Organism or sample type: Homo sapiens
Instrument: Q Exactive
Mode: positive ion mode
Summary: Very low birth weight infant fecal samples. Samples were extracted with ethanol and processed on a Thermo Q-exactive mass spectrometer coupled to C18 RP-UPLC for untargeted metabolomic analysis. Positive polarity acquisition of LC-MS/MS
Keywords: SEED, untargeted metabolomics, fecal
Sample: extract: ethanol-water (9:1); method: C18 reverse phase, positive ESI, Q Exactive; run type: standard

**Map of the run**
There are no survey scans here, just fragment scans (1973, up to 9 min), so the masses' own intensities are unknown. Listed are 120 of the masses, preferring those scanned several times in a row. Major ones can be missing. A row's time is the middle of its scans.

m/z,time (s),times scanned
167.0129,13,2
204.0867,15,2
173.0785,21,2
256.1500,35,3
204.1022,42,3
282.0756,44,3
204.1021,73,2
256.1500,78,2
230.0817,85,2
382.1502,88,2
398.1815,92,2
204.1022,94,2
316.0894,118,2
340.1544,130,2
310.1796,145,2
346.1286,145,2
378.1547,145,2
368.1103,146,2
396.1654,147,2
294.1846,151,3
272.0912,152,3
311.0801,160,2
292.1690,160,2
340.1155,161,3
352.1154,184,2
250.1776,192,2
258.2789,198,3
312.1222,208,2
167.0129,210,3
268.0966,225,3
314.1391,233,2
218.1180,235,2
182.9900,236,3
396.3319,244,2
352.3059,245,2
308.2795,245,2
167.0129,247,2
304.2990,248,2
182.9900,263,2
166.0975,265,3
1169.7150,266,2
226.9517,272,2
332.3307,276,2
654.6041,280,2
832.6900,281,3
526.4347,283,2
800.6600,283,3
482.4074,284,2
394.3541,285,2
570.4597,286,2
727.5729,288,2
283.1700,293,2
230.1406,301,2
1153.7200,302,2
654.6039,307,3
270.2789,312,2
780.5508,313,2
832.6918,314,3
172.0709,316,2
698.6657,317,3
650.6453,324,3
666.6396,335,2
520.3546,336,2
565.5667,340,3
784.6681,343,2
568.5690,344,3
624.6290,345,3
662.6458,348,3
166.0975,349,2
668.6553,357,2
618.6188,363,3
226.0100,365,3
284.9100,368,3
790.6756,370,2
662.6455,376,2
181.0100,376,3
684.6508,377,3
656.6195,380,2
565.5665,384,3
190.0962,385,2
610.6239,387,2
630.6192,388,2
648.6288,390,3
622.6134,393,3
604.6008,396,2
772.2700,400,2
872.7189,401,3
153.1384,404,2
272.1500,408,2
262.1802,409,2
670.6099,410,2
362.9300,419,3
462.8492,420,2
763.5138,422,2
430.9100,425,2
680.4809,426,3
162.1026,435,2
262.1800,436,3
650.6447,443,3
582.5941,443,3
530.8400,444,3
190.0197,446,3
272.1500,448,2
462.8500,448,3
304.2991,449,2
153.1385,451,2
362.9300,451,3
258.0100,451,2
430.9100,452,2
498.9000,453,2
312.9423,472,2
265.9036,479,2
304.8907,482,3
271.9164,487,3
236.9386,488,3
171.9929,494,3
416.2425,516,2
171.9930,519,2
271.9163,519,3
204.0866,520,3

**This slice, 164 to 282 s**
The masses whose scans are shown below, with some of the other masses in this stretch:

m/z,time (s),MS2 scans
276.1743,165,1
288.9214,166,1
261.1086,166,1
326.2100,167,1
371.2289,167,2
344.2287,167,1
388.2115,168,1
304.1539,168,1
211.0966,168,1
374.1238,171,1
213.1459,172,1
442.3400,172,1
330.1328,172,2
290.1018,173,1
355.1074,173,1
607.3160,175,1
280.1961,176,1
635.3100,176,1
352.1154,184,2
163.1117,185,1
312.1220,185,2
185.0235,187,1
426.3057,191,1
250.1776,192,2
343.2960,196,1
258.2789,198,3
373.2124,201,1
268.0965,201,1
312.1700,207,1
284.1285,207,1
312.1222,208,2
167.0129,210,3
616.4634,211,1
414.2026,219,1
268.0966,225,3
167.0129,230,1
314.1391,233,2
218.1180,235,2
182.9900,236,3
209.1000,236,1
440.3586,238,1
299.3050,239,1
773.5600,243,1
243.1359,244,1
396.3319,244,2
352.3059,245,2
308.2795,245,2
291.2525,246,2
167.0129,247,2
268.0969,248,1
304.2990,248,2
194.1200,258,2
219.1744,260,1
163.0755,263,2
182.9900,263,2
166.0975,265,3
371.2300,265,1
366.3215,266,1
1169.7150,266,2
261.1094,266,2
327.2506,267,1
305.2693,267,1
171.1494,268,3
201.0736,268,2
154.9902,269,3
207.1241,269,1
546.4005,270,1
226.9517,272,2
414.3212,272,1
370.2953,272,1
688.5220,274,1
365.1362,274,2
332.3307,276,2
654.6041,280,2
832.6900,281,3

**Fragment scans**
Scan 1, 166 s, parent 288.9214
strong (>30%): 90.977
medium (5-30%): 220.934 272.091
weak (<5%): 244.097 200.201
Likely inorganic or metal-containing ion.

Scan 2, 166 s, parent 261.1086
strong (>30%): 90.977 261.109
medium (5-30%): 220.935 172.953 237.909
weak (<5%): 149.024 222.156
Likely inorganic or metal-containing ion.

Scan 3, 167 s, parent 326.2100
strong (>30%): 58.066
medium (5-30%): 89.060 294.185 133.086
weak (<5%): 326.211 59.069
Tentative composition C21H28NO2+.
Annotated peaks: 58.066 = C3H8N+; 294.185 = C20H24NO+ (loss of CH4O); 326.211 = precursor

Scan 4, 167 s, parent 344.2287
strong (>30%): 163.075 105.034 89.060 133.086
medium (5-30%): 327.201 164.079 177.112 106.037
[M+NH4]+ of C14H30O8, probably heptaethylene glycol, OCCOCCOCCOCCOCCOCCOCCO. Class: Organooxygen compounds.
Chance of each structure for C14H30O8 [M+NH4]+: heptaethylene glycol, OCCOCCOCCOCCOCCOCCOCCO: 89%; none of these: 11%
Annotated peaks: 89.060 = C4H9O2+ (piece *CCOCCO); 105.034 = C7H5O+; 133.086 = C6H13O3+ (piece *CCOCCOCCO); 163.075 = C10H11O2+; 177.112 = C8H17O4+ (piece *CCOCCOCCOCCO); 327.201 = C14H31O8+ (loss of NH3)

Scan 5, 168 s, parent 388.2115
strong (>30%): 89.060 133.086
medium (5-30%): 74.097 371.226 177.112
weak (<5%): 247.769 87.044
Tentative composition C22H30NO5+.

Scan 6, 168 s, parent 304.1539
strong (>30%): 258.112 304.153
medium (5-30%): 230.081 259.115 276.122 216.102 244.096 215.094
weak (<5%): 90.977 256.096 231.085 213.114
C17H22NO4+; most likely C17H21NO4 as [M+H]+. No structure assigned.
Annotated peaks: 216.102 = C13H14NO2+ (loss of C4H8O2); 230.081 = C13H12NO3+ (loss of C4H10O); 244.096 = C14H14NO3+ (loss of C3H8O); 256.096 = C15H14NO3+; 258.112 = C15H16NO3+ (loss of C2H6O); 276.122 = C15H18NO4+ (loss of C2H4); 304.153 = precursor

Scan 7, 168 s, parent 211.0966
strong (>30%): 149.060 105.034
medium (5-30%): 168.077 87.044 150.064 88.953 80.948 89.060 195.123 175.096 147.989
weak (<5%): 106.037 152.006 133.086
Tentatively 2-(2-Hydroxyethoxy)ethyl benzoate, O=C(OCCOCCO)c1ccccc1 (C11H14O4, [M+H]+). Class: Benzene and substituted derivatives.
Chance of each structure for C11H14O4 [M+H]+: 2-(2-Hydroxyethoxy)ethyl benzoate, O=C(OCCOCCO)c1ccccc1: 56%; none of these: 44%
Annotated peaks: 87.044 = C4H7O2+ (loss of C7H8O2); 89.060 = C4H9O2+ (loss of C7H6O2); 105.034 = C7H5O+ (loss of C4H10O3); 149.060 = C9H9O2+ (loss of C2H6O2); 168.077 = C9H12O3+•

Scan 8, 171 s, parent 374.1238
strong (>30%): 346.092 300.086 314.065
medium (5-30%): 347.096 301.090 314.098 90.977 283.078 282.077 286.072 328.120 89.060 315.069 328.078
C19H20NO7+; most likely C19H19NO7 as [M+H]+. No structure assigned.
Annotated peaks: 89.060 = C4H9O2+; 282.077 = C16H12NO4+ (loss of C3H8O3); 286.072 = C15H12NO5+ (loss of C4H8O2); 300.086 = C16H14NO5+ (loss of C3H6O2); 314.065 = C16H12NO6+ (loss of C3H8O); 346.092 = C17H16NO7+ (loss of C2H4)

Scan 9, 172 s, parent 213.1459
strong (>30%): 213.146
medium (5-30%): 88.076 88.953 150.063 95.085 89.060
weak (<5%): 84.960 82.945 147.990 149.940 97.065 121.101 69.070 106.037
Ion formula C10H22NaO3+; adduct and structure open. This ion alone may not settle the call.

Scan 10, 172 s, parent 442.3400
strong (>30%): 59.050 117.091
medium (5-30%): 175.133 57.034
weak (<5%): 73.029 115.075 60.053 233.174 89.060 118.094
[M+NH4]+ of C21H44O8, probably PPG (7), CC(O)COC(C)COC(C)COC(C)COC(C)COC(C)COC(C)CO. Class: Organooxygen compounds.
Chance of each structure for C21H44O8 [M+NH4]+: PPG (7), CC(O)COC(C)COC(C)COC(C)COC(C)COC(C)COC(C)CO: 86%; CC(O)COCC(C)OCC(C)OCC(C)OCC(C)OCC(C)OCC(C)O: 3%; none of these: 11%
Annotated peaks: 57.034 = C3H5O+; 59.050 = C3H7O+; 73.029 = C3H5O2+; 115.075 = C6H11O2+; 117.091 = C6H13O2+; 175.133 = C9H19O3+

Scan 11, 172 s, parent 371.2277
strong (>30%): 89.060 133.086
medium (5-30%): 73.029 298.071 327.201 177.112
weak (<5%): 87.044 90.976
[M+H]+ of C16H34O9, probably Octaethylene glycol, OCCOCCOCCOCCOCCOCCOCCOCCO. Class: Organooxygen compounds.
Chance of each structure for C16H34O9 [M+H]+: Octaethylene glycol, OCCOCCOCCOCCOCCOCCOCCOCCO: 89%; none of these: 11%
Annotated peaks: 73.029 = C3H5O2+; 89.060 = C4H9O2+ (piece *CCOCCO); 133.086 = C6H13O3+ (piece *CCOCCOCCO); 177.112 = C8H17O4+ (piece *CCOCCOCCOCCO); 327.201 = C14H31O8+ (loss of C2H4O)

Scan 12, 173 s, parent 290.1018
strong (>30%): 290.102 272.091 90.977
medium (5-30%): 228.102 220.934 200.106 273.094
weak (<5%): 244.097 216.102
Mass differences fit H2O to 272.091, CH2O2 to 244.097. No confident formula. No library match.

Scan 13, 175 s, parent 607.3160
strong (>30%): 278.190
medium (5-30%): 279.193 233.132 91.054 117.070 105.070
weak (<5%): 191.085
Fragments with one fitting formula: 117.070 C9H9+, 105.070 C8H9+, 91.054 C7H7+. No confident formula. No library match.

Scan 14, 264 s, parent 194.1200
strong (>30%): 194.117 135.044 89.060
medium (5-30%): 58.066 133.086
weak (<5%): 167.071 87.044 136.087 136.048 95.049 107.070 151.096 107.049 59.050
C11H16NO2+; most likely C11H15NO2 as [M+H]+. No structure assigned.
Chance of each structure for C11H15NO2 [M+H]+: Butyl 4-aminobenzoate, CCCCOC(=O)c1ccc(N)cc1: 20%; pentyl pyridine-4-carboxylate, CCCCCOC(=O)c1ccncc1: 4%; none of these: 76%
Annotated peaks: 58.066 = C3H8N+ (loss of C8H8O2); 59.050 = C3H7O+ (loss of C8H9NO); 87.044 = C4H7O2+ (loss of C7H9N); 95.049 = C6H7O+ (loss of C5H9NO); 107.049 = C7H7O+ (loss of C4H9NO); 135.044 = C8H7O2+ (loss of C3H9N); 194.117 = precursor

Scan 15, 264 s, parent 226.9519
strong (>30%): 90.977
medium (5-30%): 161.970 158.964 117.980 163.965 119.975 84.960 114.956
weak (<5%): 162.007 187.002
Likely salt cluster ion.

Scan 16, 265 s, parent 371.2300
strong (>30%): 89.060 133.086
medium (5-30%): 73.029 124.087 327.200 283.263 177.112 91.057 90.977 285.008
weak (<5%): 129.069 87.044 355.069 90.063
Tentatively Octaethylene glycol, OCCOCCOCCOCCOCCOCCOCCOCCO (C16H34O9, [M+H]+).
Chance of each structure for C16H34O9 [M+H]+: Octaethylene glycol, OCCOCCOCCOCCOCCOCCOCCOCCO: 63%; none of these: 37%
Annotated peaks: 73.029 = C3H5O2+; 87.044 = C4H7O2+; 89.060 = C4H9O2+; 129.069 = C10H9+; 133.086 = C6H13O3+; 177.112 = C8H17O4+ (loss of C8H18O5); 327.200 = C14H31O8+ (loss of C2H4O)

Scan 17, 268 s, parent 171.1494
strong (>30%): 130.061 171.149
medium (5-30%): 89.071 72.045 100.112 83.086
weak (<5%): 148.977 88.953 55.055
C9H19N2O+; most likely C9H18N2O as [M+H]+. No structure assigned.

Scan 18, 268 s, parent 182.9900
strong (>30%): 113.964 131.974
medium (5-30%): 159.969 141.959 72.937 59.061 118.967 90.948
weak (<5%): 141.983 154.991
Likely inorganic or metal-containing ion.

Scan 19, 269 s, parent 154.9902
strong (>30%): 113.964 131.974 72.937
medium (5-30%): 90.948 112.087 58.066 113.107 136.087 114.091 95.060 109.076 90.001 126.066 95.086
Probably not a sample metabolite as such: iron adduct ion, FeC4H7N2O+.

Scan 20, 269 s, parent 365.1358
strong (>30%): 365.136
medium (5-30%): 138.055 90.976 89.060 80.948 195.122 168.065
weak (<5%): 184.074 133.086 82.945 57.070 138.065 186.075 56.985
Tentative composition C20H22NaO5+. A better scan would help confirm this.

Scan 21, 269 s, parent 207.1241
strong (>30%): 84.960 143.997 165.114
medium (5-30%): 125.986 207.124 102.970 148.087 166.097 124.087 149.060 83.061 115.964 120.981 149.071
Ion formula C10H15N4O+; adduct and structure open. A better scan would help confirm this. Much of the strong signal is not assigned to this ion.

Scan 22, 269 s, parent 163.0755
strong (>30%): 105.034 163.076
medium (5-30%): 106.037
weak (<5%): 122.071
C10H11O2+; most likely C10H10O2 as [M+H]+. No structure assigned. A better scan would help confirm this.
Chance of each structure for C10H10O2 [M+H]+: Allyl benzoate, C=CCOC(=O)c1ccccc1: 28%; Benzoylacetone, CC(=O)CC(=O)c1ccccc1: 9%; 1-(7-methoxycyclohepta-1,3,4,6-tetraen-1-yl)ethanone, COC1=CC=C=CC=C1C(C)=O: 6%; none of these: 57%
Annotated peaks: 105.034 = C7H5O+ (loss of C3H6O); 163.076 = precursor

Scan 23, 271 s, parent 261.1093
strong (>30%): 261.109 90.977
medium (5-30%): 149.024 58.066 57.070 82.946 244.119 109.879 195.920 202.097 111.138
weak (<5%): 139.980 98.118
Ion formula C13H18NaO4+; adduct and structure open. This ion alone may not settle the call.

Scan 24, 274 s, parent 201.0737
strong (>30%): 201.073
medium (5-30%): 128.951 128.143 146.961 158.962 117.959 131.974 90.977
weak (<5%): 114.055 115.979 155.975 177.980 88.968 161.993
Likely inorganic or metal-containing ion. A better scan would help confirm this.

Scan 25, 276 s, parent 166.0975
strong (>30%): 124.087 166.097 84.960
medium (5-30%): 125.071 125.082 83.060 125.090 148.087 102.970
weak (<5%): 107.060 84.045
C8H12N3O+; most likely C8H11N3O as [M+H]+. No structure assigned.
Chance of each structure for C8H11N3O [M+H]+: N-(2,4-diaminophenyl)acetamide, CC(=O)Nc1ccc(N)cc1N: 8%; CC(=O)Nc1cnc(C)nc1C (in silico): 5%; N-(2,5-dimethylpyrimidin-4-yl)acetamide, CC(=O)Nc1nc(C)ncc1C (in silico): 3%; none of these: 84%
Annotated peaks: 83.060 = C4H7N2+ (loss of C4H5NO); 124.087 = C6H10N3+ (loss of C2H2O); 125.071 = C6H9N2O+ (loss of C2H3N); 148.087 = C8H10N3+ (loss of H2O); 166.097 = precursor

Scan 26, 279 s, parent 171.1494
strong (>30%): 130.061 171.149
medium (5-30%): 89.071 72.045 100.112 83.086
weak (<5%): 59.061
C9H19N2O+; most likely C9H18N2O as [M+H]+. No structure assigned. Much of the strong signal is not assigned to this ion.

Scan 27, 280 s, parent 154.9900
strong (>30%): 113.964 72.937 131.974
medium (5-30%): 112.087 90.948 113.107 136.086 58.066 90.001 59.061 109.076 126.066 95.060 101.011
Probably not a sample metabolite as such: iron adduct ion, FeC4H7N2O+.

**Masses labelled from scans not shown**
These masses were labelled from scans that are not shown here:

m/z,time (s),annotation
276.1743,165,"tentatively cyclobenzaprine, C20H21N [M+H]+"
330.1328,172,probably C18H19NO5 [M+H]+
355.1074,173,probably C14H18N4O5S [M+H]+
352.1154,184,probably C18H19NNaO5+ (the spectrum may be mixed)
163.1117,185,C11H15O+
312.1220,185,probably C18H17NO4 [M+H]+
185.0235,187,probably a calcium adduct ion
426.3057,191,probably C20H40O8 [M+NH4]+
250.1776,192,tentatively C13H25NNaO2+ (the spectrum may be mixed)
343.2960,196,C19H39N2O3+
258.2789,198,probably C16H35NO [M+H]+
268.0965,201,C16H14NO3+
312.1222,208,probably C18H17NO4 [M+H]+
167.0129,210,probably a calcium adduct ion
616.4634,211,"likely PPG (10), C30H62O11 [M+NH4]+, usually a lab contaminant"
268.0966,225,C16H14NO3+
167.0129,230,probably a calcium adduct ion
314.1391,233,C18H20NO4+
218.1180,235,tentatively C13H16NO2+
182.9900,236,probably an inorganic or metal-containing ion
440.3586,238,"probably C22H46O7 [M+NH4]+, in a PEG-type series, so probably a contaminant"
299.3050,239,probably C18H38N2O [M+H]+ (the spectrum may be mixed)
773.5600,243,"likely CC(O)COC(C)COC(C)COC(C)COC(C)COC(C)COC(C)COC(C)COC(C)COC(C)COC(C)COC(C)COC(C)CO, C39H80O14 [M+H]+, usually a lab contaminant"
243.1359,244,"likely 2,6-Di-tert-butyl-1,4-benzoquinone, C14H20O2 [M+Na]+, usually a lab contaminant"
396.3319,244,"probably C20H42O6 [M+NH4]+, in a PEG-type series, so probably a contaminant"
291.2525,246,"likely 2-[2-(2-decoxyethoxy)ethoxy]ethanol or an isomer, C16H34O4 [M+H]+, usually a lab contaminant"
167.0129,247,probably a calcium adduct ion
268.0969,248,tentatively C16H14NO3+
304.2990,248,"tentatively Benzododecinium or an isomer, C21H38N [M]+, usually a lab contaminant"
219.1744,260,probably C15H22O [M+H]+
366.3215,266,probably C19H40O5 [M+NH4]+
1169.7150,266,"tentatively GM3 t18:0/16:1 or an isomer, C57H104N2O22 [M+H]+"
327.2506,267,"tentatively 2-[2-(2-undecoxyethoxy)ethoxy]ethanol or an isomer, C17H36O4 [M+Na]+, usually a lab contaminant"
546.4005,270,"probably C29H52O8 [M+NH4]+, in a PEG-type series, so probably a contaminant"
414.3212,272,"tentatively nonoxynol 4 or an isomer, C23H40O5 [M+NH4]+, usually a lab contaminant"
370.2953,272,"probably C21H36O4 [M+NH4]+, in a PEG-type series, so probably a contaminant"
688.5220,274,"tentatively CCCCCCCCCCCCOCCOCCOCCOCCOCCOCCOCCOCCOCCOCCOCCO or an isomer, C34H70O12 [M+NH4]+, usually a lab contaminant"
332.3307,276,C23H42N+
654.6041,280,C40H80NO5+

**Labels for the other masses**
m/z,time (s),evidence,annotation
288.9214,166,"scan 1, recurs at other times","probably an inorganic or metal-containing ion (perhaps background, or a peak's tail)"
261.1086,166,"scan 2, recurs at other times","probably an inorganic or metal-containing ion (perhaps background, or a peak's tail)"
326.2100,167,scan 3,tentatively C21H28NO2+
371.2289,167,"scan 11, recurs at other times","likely Octaethylene glycol, C16H34O9 [M+H]+, usually a lab contaminant (perhaps background, or a peak's tail)"
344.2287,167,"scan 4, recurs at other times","likely heptaethylene glycol, C14H30O8 [M+NH4]+, usually a lab contaminant (perhaps background, or a peak's tail)"
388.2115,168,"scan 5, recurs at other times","tentatively C22H30NO5+ (perhaps background, or a peak's tail)"
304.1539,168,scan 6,probably C17H21NO4 [M+H]+
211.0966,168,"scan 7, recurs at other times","tentatively 2-(2-Hydroxyethoxy)ethyl benzoate, C11H14O4 [M+H]+, usually a lab contaminant (perhaps background, or a peak's tail)"
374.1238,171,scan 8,probably C19H19NO7 [M+H]+
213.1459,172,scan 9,probably C10H22NaO3+
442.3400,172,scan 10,"likely PPG (7), C21H44O8 [M+NH4]+, usually a lab contaminant"
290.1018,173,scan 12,unlabelled
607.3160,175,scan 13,unlabelled
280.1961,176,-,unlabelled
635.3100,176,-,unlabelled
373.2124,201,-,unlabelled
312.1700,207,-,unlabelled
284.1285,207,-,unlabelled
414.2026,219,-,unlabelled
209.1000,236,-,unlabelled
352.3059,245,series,"likely a PEG-type polymer or detergent, in a series with steps of C2H4O"
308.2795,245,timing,"probably [M+NH4]+ of the molecule that gives 291.2525 (likely 2-[2-(2-decoxyethoxy)ethoxy]ethanol or an isomer), usually a lab contaminant"
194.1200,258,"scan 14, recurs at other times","probably C11H15NO2 [M+H]+ (perhaps background, or a peak's tail)"
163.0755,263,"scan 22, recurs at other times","probably C10H10O2 [M+H]+ (perhaps background, or a peak's tail)"
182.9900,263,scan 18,probably an inorganic or metal-containing ion
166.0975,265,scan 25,probably C8H11N3O [M+H]+
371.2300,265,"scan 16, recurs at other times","tentatively Octaethylene glycol, C16H34O9 [M+H]+, usually a lab contaminant (perhaps background, or a peak's tail)"
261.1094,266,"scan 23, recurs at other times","probably C13H18NaO4+ (perhaps background, or a peak's tail)"
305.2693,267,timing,"probably [M+H]+ of the molecule that gives 327.2506 (tentatively 2-[2-(2-undecoxyethoxy)ethoxy]ethanol or an isomer), usually a lab contaminant"
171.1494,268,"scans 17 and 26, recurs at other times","probably C9H18N2O [M+H]+ (perhaps background, or a peak's tail)"
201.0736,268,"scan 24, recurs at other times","probably an inorganic or metal-containing ion (perhaps background, or a peak's tail)"
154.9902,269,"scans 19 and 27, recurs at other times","probably an iron adduct ion (perhaps background, or a peak's tail)"
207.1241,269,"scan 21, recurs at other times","probably C10H15N4O+ (the spectrum may be mixed) (perhaps background, or a peak's tail)"
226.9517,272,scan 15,probably a salt cluster ion
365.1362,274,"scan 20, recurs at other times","tentatively C20H22NaO5+ (perhaps background, or a peak's tail)"
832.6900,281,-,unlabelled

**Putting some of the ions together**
- At 246 s, 2 masses probably come from one molecule, likely 2-[2-(2-decoxyethoxy)ethoxy]ethanol or an isomer (C16H34O4), usually a lab contaminant: 291.2525 [M+H]+ and 308.2795 [M+NH4]+.
- At 267 s, 2 masses probably come from one molecule, tentatively 2-[2-(2-undecoxyethoxy)ethoxy]ethanol or an isomer (C17H36O4), usually a lab contaminant: 327.2506 [M+Na]+ and 305.2693 [M+H]+.